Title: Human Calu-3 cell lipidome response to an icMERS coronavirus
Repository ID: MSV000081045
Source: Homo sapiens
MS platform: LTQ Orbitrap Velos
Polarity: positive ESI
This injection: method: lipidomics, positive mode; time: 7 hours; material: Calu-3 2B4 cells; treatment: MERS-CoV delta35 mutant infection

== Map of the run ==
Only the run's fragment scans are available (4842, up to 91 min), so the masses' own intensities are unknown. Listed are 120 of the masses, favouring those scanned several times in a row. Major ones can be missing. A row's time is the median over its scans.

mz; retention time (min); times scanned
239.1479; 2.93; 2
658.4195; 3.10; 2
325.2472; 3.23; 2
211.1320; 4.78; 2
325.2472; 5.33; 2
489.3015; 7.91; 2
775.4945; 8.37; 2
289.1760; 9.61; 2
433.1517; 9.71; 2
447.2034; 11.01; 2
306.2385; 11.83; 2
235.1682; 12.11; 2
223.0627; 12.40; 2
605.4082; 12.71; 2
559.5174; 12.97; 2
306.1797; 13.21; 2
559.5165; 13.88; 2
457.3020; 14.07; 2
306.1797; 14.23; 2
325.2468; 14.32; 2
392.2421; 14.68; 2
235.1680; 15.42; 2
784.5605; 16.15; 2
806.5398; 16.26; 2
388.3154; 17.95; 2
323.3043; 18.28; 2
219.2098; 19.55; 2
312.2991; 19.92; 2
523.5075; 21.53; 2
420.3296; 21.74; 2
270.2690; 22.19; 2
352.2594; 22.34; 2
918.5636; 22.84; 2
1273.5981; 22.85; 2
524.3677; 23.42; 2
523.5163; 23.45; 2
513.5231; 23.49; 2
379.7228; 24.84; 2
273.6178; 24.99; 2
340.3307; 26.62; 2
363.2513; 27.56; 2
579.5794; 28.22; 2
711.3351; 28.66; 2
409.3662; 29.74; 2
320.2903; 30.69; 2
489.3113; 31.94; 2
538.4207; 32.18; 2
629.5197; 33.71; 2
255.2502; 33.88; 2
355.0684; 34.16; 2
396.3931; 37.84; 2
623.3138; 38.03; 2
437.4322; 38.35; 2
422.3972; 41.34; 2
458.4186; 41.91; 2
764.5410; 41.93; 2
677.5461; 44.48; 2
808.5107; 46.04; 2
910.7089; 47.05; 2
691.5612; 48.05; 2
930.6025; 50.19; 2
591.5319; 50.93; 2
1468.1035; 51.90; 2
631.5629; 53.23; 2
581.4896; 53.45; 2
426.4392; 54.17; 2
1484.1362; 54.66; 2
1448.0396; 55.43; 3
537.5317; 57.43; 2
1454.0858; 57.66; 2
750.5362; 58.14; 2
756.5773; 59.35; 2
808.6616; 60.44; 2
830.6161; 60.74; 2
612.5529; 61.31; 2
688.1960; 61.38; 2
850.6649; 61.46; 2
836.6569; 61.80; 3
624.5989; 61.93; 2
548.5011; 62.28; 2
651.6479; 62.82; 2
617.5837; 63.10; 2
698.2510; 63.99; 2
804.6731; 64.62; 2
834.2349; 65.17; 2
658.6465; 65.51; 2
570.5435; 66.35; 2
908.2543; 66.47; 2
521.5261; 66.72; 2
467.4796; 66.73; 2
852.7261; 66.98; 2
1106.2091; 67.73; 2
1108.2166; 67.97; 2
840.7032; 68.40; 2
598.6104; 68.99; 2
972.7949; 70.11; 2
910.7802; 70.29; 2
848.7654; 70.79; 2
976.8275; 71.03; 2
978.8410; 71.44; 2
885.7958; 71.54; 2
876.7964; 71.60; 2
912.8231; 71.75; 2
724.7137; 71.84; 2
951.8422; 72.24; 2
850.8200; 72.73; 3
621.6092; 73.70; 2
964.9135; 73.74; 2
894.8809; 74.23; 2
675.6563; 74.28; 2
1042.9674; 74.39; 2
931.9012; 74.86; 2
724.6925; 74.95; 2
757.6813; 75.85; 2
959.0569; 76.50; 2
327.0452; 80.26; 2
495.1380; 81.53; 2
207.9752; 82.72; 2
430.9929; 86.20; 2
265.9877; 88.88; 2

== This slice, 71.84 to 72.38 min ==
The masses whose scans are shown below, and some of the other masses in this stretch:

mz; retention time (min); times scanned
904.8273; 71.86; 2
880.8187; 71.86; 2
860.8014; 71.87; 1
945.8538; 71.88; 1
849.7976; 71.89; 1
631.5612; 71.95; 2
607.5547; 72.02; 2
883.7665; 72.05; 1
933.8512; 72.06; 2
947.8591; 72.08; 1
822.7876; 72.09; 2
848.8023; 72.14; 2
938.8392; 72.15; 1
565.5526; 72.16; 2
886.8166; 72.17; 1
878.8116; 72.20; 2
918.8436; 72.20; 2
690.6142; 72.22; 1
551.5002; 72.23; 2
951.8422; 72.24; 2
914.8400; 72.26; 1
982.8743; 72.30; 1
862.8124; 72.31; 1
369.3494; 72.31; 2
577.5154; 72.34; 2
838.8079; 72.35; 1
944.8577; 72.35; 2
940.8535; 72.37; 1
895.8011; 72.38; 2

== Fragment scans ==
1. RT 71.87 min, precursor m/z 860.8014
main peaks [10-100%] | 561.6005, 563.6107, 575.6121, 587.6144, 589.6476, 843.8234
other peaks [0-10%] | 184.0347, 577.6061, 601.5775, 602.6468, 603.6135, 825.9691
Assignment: Best ion formula, uncertain: C55H106NO5+.

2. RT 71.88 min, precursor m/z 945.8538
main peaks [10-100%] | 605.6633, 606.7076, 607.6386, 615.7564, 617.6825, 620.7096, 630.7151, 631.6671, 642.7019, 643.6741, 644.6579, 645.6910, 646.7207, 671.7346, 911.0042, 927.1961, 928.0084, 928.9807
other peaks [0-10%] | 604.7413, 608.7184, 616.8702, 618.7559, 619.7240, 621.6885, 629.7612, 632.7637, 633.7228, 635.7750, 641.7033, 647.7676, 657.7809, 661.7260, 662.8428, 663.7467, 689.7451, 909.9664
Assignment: Best ion formula, uncertain: C59H113N2O6+. This ion alone may not settle the call.

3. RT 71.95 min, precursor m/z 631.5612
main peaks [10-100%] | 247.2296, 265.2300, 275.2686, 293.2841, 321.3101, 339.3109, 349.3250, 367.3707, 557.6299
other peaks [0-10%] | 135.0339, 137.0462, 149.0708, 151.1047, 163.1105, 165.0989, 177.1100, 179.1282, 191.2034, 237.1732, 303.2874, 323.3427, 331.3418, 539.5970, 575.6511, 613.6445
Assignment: Best ion formula, uncertain: C41H75O4+. A better scan would help confirm this.

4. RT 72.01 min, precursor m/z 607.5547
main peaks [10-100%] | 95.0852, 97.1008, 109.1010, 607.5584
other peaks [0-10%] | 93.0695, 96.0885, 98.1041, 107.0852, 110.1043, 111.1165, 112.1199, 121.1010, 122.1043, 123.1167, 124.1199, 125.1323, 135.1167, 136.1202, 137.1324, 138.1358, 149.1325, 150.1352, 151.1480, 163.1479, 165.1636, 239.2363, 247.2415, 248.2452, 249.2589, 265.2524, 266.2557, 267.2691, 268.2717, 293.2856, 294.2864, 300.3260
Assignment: Small ions: 165.1636 C12H21+, 163.1479 C12H19+, 151.1480 C11H19+, 149.1325 C11H17+, 137.1324 C10H17+, 135.1167 C10H15+, 125.1323 C9H17+, 123.1167 C9H15+, 121.1010 C9H13+, 111.1165 C8H15+, 109.1010 C8H13+, 107.0852 C8H11+, 97.1008 C7H13+, 95.0852 C7H11+, 93.0695 C7H9+. Formula candidates: C41H71N2O+ 0.08.

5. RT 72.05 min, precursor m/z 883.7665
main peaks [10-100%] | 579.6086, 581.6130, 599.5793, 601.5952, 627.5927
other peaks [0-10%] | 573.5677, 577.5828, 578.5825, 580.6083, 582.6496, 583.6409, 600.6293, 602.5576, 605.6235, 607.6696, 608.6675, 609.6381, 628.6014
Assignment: Ion formula C55H104NaO6+; adduct and structure open. A better scan would help confirm this.

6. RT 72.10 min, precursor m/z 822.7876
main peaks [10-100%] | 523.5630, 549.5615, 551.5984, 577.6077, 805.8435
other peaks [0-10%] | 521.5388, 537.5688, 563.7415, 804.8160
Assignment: Best ion formula, uncertain: C52H104NO5+.

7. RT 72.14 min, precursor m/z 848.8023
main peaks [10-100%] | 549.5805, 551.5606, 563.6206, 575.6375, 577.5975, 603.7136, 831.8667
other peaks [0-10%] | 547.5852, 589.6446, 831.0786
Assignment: Best ion formula, uncertain: C54H106NO5+. A better scan would help confirm this.

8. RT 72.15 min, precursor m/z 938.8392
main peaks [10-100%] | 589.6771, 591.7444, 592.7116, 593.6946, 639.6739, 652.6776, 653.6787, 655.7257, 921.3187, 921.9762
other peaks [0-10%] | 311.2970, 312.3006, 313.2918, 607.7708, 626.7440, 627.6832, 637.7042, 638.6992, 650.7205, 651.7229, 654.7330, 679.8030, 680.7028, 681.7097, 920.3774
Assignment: Best ion formula, uncertain: C61H110NO5+. The selected precursor is its M+2 isotope peak.

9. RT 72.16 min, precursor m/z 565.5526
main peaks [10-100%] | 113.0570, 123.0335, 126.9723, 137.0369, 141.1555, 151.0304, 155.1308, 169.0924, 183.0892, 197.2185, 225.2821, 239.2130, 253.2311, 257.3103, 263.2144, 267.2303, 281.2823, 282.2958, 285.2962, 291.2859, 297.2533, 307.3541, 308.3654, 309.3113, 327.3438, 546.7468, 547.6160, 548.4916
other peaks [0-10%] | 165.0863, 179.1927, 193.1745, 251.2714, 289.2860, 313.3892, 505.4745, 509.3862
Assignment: Best ion formula, uncertain: C37H73O3+.

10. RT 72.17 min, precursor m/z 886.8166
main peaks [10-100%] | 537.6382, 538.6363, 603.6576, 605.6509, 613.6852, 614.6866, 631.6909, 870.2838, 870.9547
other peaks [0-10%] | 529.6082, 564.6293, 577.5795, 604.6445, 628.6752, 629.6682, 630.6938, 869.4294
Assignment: Best ion formula, uncertain: C57H108NO5+. A better scan would help confirm this.

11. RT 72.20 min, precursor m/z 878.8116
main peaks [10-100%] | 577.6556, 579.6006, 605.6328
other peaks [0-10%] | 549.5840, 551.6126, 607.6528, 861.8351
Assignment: Best ion formula, uncertain: C55H108NO6+.

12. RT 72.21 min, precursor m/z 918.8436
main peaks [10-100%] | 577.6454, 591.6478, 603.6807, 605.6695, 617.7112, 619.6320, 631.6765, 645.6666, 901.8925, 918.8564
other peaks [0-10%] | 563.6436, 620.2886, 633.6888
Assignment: Best ion formula, uncertain: C58H112NO6+.

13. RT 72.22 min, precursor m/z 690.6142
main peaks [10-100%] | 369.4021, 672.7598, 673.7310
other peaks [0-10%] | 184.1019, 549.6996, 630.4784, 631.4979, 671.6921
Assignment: Best ion formula, uncertain: C47H80NO2+. A better scan would help confirm this. Some main peaks are unassigned, so the spectrum may be mixed.

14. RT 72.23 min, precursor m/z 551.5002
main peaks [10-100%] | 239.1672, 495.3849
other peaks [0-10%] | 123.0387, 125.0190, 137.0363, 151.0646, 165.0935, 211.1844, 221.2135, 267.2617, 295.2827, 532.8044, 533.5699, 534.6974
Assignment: Ion formula C35H67O4+; adduct and structure open. A better scan would help confirm this.

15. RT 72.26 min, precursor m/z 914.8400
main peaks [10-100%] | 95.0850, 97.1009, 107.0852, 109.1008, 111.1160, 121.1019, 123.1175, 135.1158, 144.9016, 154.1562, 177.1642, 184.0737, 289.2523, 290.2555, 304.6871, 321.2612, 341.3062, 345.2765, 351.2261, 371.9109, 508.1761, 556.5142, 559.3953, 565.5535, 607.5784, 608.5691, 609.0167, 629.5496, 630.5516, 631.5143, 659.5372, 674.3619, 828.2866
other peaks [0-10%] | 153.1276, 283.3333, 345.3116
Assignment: Small ions: 153.1276 C10H17O+, 123.1175 C9H15+, 111.1160 C8H15+, 109.1008 C8H13+, 107.0852 C8H11+, 97.1009 C7H13+, 95.0850 C7H11+.

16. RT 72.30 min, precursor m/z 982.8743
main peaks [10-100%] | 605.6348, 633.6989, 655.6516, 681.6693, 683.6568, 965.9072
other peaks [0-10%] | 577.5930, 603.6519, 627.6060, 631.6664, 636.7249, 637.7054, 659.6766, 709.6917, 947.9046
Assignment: Best ion formula, uncertain: C63H116NO6+. Some main peaks are unassigned, so the spectrum may be mixed.

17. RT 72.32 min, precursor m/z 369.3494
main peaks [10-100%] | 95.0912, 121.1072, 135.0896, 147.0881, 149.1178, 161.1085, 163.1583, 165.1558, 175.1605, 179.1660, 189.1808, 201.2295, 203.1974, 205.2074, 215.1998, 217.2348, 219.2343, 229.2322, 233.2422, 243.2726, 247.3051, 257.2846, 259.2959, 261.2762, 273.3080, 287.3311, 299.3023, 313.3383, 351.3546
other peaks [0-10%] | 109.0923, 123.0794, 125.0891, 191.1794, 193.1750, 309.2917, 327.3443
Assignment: Ion formula C27H45+; adduct and structure open. A better scan would help confirm this. Some main peaks are unassigned, so the spectrum may be mixed.

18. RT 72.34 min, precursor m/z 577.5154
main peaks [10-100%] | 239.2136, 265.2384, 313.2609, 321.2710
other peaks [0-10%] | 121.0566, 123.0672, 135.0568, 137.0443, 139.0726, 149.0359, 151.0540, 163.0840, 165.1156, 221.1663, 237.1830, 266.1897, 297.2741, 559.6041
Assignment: Ion formula C37H69O4+; adduct and structure open. A better scan would help confirm this.

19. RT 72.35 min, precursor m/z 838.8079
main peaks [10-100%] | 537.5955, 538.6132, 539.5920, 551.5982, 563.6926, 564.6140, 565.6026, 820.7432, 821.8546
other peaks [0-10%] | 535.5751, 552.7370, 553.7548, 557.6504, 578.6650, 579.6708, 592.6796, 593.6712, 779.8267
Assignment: Best ion formula, uncertain: C53H106NO5+. The selected precursor is its M+2 isotope peak.

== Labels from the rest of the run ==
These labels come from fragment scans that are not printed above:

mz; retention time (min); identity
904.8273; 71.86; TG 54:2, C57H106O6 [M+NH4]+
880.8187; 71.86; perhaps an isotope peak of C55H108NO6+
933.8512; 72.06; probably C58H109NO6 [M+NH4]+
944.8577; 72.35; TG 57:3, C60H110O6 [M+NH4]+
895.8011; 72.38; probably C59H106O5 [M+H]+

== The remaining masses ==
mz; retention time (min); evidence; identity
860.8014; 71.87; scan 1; tentatively C55H106NO5+
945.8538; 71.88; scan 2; tentatively C59H113N2O6+
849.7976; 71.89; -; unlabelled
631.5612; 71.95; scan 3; tentatively C41H75O4+
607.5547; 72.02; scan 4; unlabelled
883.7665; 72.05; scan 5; probably C55H104NaO6+
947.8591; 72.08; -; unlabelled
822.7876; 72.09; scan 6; tentatively C52H104NO5+
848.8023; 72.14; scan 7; tentatively C54H106NO5+
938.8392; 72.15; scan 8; perhaps an isotope peak of C61H110NO5+
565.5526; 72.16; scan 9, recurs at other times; tentatively C37H73O3+ (perhaps background, or a peak's tail)
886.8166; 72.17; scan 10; tentatively C57H108NO5+
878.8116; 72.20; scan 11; tentatively C55H108NO6+
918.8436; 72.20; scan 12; tentatively C58H112NO6+
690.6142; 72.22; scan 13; tentatively C47H80NO2+ (the spectrum may be mixed)
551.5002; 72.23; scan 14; probably C35H67O4+
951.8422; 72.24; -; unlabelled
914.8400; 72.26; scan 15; unlabelled
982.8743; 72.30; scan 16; tentatively C63H116NO6+ (the spectrum may be mixed)
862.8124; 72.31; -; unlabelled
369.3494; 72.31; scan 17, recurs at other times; probably C27H45+ (the spectrum may be mixed) (perhaps background, or a peak's tail)
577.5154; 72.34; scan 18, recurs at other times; probably C37H69O4+ (perhaps background, or a peak's tail)
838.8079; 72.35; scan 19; perhaps an isotope peak of C53H106NO5+
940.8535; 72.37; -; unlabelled